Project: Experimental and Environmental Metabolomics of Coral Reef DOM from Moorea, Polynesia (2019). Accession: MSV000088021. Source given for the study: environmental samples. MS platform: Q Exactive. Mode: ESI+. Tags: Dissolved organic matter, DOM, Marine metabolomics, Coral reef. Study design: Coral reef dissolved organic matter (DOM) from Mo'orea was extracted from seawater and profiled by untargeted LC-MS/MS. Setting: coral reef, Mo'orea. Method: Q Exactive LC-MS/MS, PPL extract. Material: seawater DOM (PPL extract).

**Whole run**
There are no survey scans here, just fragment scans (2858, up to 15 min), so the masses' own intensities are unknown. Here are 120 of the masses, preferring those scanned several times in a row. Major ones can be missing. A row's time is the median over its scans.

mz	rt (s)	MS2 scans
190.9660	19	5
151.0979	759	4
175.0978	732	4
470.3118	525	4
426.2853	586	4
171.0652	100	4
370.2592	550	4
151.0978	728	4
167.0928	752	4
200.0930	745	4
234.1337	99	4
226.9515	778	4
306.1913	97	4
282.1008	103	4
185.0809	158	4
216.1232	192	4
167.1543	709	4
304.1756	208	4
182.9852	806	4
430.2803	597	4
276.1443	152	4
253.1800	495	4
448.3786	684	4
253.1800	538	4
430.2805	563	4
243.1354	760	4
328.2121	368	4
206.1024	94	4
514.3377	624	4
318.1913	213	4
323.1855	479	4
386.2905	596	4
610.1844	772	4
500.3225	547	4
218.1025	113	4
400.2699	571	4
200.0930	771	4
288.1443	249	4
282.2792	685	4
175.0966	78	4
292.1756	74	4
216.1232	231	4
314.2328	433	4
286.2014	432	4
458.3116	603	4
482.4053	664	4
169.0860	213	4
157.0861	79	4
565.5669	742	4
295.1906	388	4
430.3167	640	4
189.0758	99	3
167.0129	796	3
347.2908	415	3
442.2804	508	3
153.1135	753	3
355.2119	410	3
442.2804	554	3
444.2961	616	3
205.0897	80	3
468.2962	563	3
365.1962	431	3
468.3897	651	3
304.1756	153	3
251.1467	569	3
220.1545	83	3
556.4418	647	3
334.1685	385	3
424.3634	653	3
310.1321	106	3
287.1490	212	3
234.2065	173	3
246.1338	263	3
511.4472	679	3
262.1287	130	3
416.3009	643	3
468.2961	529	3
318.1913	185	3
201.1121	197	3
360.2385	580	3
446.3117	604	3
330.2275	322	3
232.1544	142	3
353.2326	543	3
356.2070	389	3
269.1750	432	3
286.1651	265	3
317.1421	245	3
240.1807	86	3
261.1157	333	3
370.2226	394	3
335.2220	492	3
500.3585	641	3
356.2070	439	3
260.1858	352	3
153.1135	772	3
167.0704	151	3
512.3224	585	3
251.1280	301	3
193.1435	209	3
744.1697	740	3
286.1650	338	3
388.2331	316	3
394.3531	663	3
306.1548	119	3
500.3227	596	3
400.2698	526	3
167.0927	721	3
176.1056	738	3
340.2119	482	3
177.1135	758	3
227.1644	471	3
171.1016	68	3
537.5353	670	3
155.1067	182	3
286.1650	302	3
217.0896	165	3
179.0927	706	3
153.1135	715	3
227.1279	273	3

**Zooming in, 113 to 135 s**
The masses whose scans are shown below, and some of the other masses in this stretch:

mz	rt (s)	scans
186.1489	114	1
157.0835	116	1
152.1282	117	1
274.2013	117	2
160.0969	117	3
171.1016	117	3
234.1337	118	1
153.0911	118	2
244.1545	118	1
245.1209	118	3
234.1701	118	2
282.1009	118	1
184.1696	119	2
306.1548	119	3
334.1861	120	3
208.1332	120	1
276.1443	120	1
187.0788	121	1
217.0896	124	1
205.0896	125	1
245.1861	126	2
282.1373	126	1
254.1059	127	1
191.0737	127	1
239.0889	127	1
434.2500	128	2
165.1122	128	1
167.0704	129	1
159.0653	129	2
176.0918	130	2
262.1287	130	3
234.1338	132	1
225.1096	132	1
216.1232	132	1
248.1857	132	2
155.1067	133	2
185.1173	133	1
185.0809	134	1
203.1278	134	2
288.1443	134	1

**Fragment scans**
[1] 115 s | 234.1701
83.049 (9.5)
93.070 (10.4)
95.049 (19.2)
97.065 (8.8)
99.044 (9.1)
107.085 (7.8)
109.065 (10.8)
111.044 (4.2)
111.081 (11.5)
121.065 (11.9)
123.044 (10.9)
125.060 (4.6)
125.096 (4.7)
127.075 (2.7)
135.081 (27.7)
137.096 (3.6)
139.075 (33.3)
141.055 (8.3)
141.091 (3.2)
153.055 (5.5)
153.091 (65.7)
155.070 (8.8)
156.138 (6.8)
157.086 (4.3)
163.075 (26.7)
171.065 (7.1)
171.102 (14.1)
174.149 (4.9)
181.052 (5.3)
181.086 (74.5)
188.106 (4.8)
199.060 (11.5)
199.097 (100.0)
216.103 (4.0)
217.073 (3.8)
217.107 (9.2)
The ion is C11H24NO4+.
Fragment ions: 174.149 C9H20NO2+ (C2H4O2 lost) | 171.102 C9H15O3+ | 157.086 C8H13O3+ | 156.138 C9H18NO+ (C2H6O3 lost) | 125.096 C8H13O+ | 123.044 C7H7O2+ | 121.065 C8H9O+ | 111.081 C7H11O+ | 111.044 C6H7O2+ | 109.065 C7H9O+ | 107.085 C8H11+ | 99.044 C5H7O2+ | 97.065 C6H9O+ | 95.049 C6H7O+ | 93.070 C7H9+ | 83.049 C5H7O+

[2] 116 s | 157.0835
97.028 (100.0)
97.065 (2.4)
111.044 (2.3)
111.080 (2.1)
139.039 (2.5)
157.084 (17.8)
The ion is C6H14NaO3+. This ion alone may not settle the call. Some main peaks are unassigned, so the spectrum may be mixed.

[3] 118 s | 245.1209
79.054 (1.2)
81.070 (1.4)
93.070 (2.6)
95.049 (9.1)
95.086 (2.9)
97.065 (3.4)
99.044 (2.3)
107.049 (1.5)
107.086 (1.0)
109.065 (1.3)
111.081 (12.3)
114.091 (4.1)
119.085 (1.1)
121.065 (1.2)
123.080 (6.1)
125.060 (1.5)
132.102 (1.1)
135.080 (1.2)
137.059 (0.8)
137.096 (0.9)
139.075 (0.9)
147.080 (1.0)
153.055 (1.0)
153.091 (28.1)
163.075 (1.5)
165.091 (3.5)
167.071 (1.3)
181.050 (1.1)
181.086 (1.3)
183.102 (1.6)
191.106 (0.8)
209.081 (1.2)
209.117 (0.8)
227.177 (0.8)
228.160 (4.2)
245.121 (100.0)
Precursor ion composition C12H21O3S+; no structure assigned.
Fragment ions: 245.121 C12H21O3S+ (precursor) | 183.102 C10H15O3+ (C2H6S lost) | 181.086 C10H13O3+ | 167.071 C9H11O3+ | 163.075 C10H11O2+ | 121.065 C8H9O+ | 111.081 C7H11O+ | 109.065 C7H9O+ | 107.049 C7H7O+ | 99.044 C5H7O2+ | 97.065 C6H9O+ | 95.086 C7H11+ | 95.049 C6H7O+ | 93.070 C7H9+ | 81.070 C6H9+ | 79.054 C6H7+

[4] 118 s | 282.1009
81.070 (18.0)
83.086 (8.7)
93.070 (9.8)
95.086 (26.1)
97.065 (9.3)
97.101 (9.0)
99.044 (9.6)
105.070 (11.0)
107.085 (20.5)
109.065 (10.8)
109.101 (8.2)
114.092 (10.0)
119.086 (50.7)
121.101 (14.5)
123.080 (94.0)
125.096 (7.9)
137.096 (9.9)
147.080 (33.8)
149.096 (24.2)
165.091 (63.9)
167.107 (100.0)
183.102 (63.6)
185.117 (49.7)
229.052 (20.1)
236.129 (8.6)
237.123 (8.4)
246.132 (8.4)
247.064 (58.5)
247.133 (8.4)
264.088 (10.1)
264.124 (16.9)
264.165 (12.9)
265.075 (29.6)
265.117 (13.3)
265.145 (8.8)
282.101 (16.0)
Likely formula C10H16O6S ([M+NH4]+, ion C10H20NO6S+).
Fragment ions: 282.101 C10H20NO6S+ (precursor) | 265.075 C10H17O6S+ (NH3 lost) | 247.064 C10H15O5S+ (H2O + NH3 lost) | 229.052 C10H13O4S+ (2 H2O + NH3 lost) | 185.117 C10H17O3+ (H3NO3S lost) | 183.102 C10H15O3+ | 147.080 C10H11O+ | 137.096 C9H13O+ | 125.096 C8H13O+ | 119.086 C9H11+ | 109.101 C8H13+ | 109.065 C7H9O+ | 107.085 C8H11+ | 105.070 C8H9+ | 99.044 C5H7O2+ | 97.101 C7H13+ | 97.065 C6H9O+ | 95.086 C7H11+ | 93.070 C7H9+ | 83.086 C6H11+ | 81.070 C6H9+

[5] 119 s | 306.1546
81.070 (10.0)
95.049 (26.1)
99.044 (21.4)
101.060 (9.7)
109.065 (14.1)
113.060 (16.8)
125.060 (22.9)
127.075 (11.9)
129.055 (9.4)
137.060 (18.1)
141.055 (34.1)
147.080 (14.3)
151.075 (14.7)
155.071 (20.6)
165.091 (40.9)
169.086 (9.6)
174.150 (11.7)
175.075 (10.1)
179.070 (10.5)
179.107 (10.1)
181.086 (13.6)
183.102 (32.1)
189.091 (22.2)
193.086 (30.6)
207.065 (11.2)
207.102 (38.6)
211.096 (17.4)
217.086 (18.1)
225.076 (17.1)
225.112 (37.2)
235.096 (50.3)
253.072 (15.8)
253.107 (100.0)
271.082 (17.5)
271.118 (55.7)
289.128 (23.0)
The ion is C13H24NO7+.
Fragment ions: 289.128 C13H21O7+ (NH3 lost) | 271.118 C13H19O6+ (H2O + NH3 lost) | 253.107 C13H17O5+ (2 H2O + NH3 lost) | 235.096 C13H15O4+ | 225.112 C12H17O4+ | 225.076 C11H13O5+ | 217.086 C13H13O3+ | 211.096 C11H15O4+ | 207.102 C12H15O3+ | 207.065 C11H11O4+ | 193.086 C11H13O3+ | 189.091 C12H13O2+ | 183.102 C10H15O3+ | 181.086 C10H13O3+ | 179.107 C11H15O2+ | 179.070 C10H11O3+ | 175.075 C11H11O2+ | 174.150 C9H20NO2+ | 169.086 C9H13O3+ | 155.071 C8H11O3+ | 151.075 C9H11O2+ | 147.080 C10H11O+ | 141.055 C7H9O3+ | 137.060 C8H9O2+ | 129.055 C6H9O3+ | 127.075 C7H11O2+ | 113.060 C6H9O2+ | 109.065 C7H9O+ | 101.060 C5H9O2+ | 99.044 C5H7O2+ | 95.049 C6H7O+ | 81.070 C6H9+

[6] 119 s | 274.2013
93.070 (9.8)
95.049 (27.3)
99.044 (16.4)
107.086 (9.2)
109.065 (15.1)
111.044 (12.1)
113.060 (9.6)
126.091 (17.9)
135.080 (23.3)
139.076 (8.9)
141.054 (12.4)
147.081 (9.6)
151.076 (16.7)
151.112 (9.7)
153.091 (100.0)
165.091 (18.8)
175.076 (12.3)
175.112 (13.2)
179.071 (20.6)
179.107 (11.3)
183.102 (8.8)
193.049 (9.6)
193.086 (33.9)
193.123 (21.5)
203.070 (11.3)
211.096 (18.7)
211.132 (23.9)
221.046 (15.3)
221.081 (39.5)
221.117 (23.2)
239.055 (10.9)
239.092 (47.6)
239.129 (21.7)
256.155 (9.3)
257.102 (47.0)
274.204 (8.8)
The ion is C14H28NO4+. This scan alone may not settle the call. Some main peaks are unassigned, so the spectrum may be mixed.

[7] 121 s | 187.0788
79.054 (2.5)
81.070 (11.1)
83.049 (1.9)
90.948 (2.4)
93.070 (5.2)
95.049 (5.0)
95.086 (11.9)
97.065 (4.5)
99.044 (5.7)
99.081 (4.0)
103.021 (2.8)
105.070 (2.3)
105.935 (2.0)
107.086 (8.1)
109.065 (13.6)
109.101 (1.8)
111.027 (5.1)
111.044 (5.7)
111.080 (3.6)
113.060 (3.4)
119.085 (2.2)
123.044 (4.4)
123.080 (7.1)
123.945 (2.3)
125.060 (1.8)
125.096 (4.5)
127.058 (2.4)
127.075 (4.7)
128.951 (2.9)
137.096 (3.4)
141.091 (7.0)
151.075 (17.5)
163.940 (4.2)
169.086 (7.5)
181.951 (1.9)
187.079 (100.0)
Ion formula probably C9H15O2S+.
Fragment ions: 187.079 C9H15O2S+ (precursor) | 151.075 C9H11O2+ | 141.091 C8H13O2+ (CH2S lost) | 137.096 C9H13O+ (H2OS lost) | 127.075 C7H11O2+ (C2H4S lost) | 127.058 C7H11S+ (C2H4O2 lost) | 125.096 C8H13O+ (CH2OS lost) | 123.044 C7H7O2+ | 119.085 C9H11+ | 113.060 C6H9O2+ (C3H6S lost) | 111.080 C7H11O+ (C2H4OS lost) | 111.044 C6H7O2+ (C3H8S lost) | 111.027 C6H7S+ (C3H8O2 lost) | 109.101 C8H13+ (CH2O2S lost) | 109.065 C7H9O+ (C2H6OS lost) | 107.086 C8H11+ (CH4O2S lost) | 105.070 C8H9+ | 103.021 C4H7OS+ (C5H8O lost) | 99.081 C6H11O+ (C3H4OS lost) | 99.044 C5H7O2+ (C4H8S lost) | 97.065 C6H9O+ (C3H6OS lost) | 95.086 C7H11+ (C2H4O2S lost) | 95.049 C6H7O+ (C3H8OS lost) | 93.070 C7H9+ (C2H6O2S lost) | 83.049 C5H7O+ | 81.070 C6H9+ | 79.054 C6H7+

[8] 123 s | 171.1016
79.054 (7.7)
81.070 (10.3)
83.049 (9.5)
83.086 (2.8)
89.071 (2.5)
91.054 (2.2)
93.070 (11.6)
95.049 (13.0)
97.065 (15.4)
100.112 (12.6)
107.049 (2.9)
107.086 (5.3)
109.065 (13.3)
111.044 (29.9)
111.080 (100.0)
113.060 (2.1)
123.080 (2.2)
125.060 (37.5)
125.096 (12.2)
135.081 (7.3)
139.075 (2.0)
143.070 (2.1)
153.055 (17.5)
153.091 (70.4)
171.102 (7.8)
Likely formula C9H14O3 ([M+H]+, ion C9H15O3+).
Fragment ions: 171.102 C9H15O3+ (precursor) | 125.096 C8H13O+ (CH2O2 lost) | 111.080 C7H11O+ (C2H4O2 lost) | 111.044 C6H7O2+ (C3H8O lost) | 109.065 C7H9O+ (C2H6O2 lost) | 107.086 C8H11+ (CH2O2 + H2O lost) | 97.065 C6H9O+ (C3H6O2 lost) | 95.049 C6H7O+ (C3H8O2 lost) | 93.070 C7H9+ (C2H6O3 lost) | 83.049 C5H7O+ (C4H8O2 lost) | 81.070 C6H9+ (C3H6O3 lost) | 79.054 C6H7+ (C3H8O3 lost)

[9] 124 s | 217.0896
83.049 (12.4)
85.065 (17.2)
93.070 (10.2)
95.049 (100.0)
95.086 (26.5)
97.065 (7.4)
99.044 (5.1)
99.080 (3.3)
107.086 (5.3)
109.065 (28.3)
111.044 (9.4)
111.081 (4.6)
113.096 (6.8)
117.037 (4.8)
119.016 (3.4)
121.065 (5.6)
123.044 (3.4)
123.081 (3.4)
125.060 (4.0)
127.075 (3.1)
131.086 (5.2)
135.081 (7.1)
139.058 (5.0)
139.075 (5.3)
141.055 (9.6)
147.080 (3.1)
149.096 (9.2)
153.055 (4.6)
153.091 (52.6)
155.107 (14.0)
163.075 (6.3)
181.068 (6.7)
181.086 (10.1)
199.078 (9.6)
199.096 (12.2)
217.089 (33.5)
Formula only (level 4): ion C10H17O3S+; adduct uncertain.
Fragment ions: 217.089 C10H17O3S+ (precursor) | 199.078 C10H15O2S+ (H2O lost) | 181.086 C10H13O3+ | 181.068 C10H13OS+ (2 H2O lost) | 163.075 C10H11O2+ | 155.107 C9H15O2+ (CH2OS lost) | 153.055 C8H9O3+ | 141.055 C7H9O3+ (C3H8S lost) | 139.058 C8H11S+ (C2H6O3 lost) | 131.086 C10H11+ | 121.065 C8H9O+ | 117.037 C5H9OS+ | 113.096 C7H13O+ | 111.081 C7H11O+ | 111.044 C6H7O2+ | 109.065 C7H9O+ | 107.086 C8H11+ | 99.044 C5H7O2+ | 97.065 C6H9O+ | 95.086 C7H11+ | 95.049 C6H7O+ | 93.070 C7H9+ | 85.065 C5H9O+ | 83.049 C5H7O+

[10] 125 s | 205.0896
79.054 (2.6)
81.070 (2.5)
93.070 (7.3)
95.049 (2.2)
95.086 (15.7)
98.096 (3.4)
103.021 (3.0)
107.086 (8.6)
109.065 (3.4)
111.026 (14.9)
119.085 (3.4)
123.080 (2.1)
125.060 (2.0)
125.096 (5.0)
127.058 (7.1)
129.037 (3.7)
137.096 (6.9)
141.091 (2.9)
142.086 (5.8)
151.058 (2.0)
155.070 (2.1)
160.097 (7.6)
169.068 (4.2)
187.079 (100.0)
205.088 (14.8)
Likely formula C9H16O3S ([M+H]+, ion C9H17O3S+).
Fragment ions: 205.088 C9H17O3S+ (precursor) | 187.079 C9H15O2S+ (H2O lost) | 169.068 C9H13OS+ (2 H2O lost) | 137.096 C9H13O+ | 127.058 C7H11S+ (C2H6O3 lost) | 125.096 C8H13O+ (CH4O2S lost) | 111.026 C6H7S+ | 107.086 C8H11+ | 95.086 C7H11+ | 93.070 C7H9+

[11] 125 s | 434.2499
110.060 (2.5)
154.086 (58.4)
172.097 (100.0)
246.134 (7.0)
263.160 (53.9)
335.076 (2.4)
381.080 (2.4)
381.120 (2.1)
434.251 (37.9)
Small ions: 172.097 C8H14NO3+, 154.086 C8H12NO2+. Candidate ion formulas, none certain: C19H36N3O8+ 0.39. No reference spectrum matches.

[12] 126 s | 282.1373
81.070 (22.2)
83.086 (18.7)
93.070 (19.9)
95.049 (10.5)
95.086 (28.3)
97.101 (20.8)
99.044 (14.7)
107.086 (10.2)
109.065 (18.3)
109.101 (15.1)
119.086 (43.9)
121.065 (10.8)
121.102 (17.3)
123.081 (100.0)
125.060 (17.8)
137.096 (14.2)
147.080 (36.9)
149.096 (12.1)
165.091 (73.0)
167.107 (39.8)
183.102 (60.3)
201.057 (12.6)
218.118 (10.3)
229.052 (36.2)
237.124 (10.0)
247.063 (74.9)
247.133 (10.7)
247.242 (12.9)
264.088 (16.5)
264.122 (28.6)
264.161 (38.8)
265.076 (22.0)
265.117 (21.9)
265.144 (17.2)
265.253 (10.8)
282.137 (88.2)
Small ions: 137.096 C9H13O+, 121.065 C8H9O+, 119.086 C9H11+, 109.101 C8H13+, 109.065 C7H9O+, 107.086 C8H11+, 97.101 C7H13+, 95.086 C7H11+, 95.049 C6H7O+, 93.070 C7H9+, 83.086 C6H11+, 81.070 C6H9+. No formula scored well. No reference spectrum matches.

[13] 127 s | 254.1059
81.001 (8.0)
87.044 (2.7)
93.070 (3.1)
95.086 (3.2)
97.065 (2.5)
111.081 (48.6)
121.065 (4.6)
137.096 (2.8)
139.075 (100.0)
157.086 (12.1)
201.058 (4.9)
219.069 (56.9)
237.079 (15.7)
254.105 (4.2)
Likely formula C9H16O5S ([M+NH4]+, ion C9H20NO5S+).
Fragment ions: 254.105 C9H20NO5S+ (precursor) | 237.079 C9H17O5S+ (NH3 lost) | 219.069 C9H15O4S+ (H2O + NH3 lost) | 201.058 C9H13O3S+ (2 H2O + NH3 lost) | 157.086 C8H13O3+ | 121.065 C8H9O+ | 111.081 C7H11O+ | 81.001 CH5O2S+

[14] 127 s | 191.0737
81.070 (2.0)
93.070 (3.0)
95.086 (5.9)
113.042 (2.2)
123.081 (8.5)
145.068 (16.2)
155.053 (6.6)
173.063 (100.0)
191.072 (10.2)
The ion is C8H15O3S+.
Fragment ions: 191.072 C8H15O3S+ (precursor) | 173.063 C8H13O2S+ (H2O lost) | 155.053 C8H11OS+ (2 H2O lost) | 145.068 C7H13OS+ (CH2O2 lost) | 95.086 C7H11+ (CH4O3S lost)

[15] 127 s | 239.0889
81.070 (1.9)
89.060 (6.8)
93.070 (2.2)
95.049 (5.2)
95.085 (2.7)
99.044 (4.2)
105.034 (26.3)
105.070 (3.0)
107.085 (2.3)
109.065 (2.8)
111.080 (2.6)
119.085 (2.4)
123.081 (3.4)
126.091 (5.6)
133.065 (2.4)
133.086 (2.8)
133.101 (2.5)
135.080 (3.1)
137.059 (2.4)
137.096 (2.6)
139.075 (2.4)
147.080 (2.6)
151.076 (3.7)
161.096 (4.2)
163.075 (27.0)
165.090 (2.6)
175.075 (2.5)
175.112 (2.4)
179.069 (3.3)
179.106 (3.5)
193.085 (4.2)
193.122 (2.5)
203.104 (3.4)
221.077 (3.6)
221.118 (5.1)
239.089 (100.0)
Likely formula C10H16O5 ([M+Na]+, ion C10H16NaO5+). This ion alone may not settle the call.
Fragment ions: 239.089 C10H16NaO5+ (precursor) | 163.075 C10H11O2+ | 151.076 C9H11O2+ | 147.080 C10H11O+ | 137.096 C9H13O+ | 137.059 C8H9O2+ | 133.065 C9H9O+ | 119.085 C9H11+ | 111.080 C7H11O+ | 109.065 C7H9O+ | 107.085 C8H11+ | 105.070 C8H9+ | 105.034 C7H5O+ | 99.044 C5H7O2+ | 95.085 C7H11+ | 95.049 C6H7O+ | 93.070 C7H9+ | 89.060 C4H9O2+ | 81.070 C6H9+

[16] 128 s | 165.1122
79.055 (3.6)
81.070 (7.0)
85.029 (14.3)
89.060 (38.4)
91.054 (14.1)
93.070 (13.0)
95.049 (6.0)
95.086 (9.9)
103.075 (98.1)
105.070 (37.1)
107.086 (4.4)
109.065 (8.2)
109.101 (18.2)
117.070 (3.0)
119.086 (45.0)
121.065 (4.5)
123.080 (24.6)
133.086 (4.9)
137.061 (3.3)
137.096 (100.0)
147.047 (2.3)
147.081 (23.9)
The ion is C7H17O4+. Some main peaks are unassigned, so the spectrum may be mixed.

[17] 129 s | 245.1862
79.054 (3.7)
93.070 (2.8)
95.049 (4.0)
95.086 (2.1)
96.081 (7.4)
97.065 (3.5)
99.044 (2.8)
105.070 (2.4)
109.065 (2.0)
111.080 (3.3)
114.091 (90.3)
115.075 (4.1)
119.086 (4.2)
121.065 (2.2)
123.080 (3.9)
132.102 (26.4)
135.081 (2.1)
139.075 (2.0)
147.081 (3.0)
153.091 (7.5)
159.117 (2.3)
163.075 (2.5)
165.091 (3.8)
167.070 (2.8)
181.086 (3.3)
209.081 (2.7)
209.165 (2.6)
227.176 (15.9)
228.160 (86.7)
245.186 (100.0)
Likely N-(6-aminohexanoyl)-6-aminohexanoic acid, NCCCCCC(=O)NCCCCCC(=O)O (C12H24N2O3, [M+H]+).
Fragment ions: 245.186 C12H25N2O3+ (precursor) | 228.160 C12H22NO3+ (NH3 lost) | 227.176 C12H23N2O2+ (H2O lost) | 132.102 C6H14NO2+ from *NCCCCCC(=O)O | 119.086 C9H11+ | 115.075 C6H11O2+ from *CCCCCC(=O)O | 114.091 C6H12NO+ from *C(=O)CCCCCN | 96.081 C6H10N+ | 95.049 C6H7O+ | 79.054 C6H7+
Structure candidates for C12H24N2O3 [M+H]+, most likely first: 72% N-(6-aminohexanoyl)-6-aminohexanoic acid, NCCCCCC(=O)NCCCCCC(=O)O | 28% not listed

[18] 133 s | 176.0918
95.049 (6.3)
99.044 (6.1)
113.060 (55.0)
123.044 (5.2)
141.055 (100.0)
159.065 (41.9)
Likely formula C7H10O4 ([M+NH4]+, ion C7H14NO4+).
Fragment ions: 159.065 C7H11O4+ (NH3 lost) | 141.055 C7H9O3+ (H2O + NH3 lost) | 123.044 C7H7O2+ (2 H2O + NH3 lost) | 113.060 C6H9O2+ (CH5NO2 lost) | 99.044 C5H7O2+ (C2H7NO2 lost) | 95.049 C6H7O+

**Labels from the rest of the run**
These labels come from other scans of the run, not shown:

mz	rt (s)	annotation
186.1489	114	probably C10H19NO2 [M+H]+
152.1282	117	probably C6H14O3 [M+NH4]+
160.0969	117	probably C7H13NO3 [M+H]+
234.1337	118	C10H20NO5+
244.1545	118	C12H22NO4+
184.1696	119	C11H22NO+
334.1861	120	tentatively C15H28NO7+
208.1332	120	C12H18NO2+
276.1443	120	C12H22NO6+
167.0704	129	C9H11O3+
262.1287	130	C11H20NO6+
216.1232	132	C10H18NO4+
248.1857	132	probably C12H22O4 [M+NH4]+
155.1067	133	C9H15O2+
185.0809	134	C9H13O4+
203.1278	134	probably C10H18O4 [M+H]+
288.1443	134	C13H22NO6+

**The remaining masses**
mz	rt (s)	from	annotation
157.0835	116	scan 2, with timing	probably [M+Na]+ of the molecule that gives 152.1282 (C6H14O3)
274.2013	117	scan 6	probably C14H28NO4+ (the spectrum may be mixed)
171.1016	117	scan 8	probably C9H14O3 [M+H]+
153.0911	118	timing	probably [M+H-H2O]+ of the molecule that gives 171.1016 (C9H14O3)
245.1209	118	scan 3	C12H21O3S+
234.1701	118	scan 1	C11H24NO4+
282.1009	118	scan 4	probably C10H16O6S [M+NH4]+
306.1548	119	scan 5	C13H24NO7+
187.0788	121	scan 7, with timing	probably [M+H-H2O]+ of the molecule that gives 205.0896 (C9H16O3S)
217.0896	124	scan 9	C10H17O3S+
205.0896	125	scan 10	probably C9H16O3S [M+H]+
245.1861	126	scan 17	likely N-(6-aminohexanoyl)-6-aminohexanoic acid, C12H24N2O3 [M+H]+, usually a lab contaminant
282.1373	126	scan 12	not assigned
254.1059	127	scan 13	probably C9H16O5S [M+NH4]+
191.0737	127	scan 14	C8H15O3S+
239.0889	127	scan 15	probably C10H16O5 [M+Na]+
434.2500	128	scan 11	not assigned
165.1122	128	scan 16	probably C7H17O4+ (the spectrum may be mixed)
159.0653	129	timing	probably [M+H]+ of the molecule that gives 176.0918 (C7H10O4)
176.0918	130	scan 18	probably C7H10O4 [M+NH4]+
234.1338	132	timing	probably [M+NH4]+ of the molecule that gives 239.0889 (C10H16O5)
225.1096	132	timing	probably [M+Na]+ of the molecule that gives 203.1278 (C10H18O4)
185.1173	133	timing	probably [M+H-H2O]+ of the molecule that gives 203.1278 (C10H18O4)

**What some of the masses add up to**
- At 117 s, 2 masses probably come from one molecule, C6H14O3: 152.1282 [M+NH4]+ and 157.0835 [M+Na]+.
- At 117 s, 2 masses probably come from one molecule, C9H14O3: 171.1016 [M+H]+ and 153.0911 [M+H-H2O]+.
- At 125 s, 2 masses probably come from one molecule, C9H16O3S: 205.0896 [M+H]+ and 187.0788 [M+H-H2O]+.
- At 127 s, 2 masses probably come from one molecule, C10H16O5: 239.0889 [M+Na]+ and 234.1338 [M+NH4]+.
- At 130 s, 2 masses probably come from one molecule, C7H10O4: 176.0918 [M+NH4]+ and 159.0653 [M+H]+.
- At 134 s, 3 masses probably come from one molecule, C10H18O4: 203.1278 [M+H]+, 225.1096 [M+Na]+ and 185.1173 [M+H-H2O]+.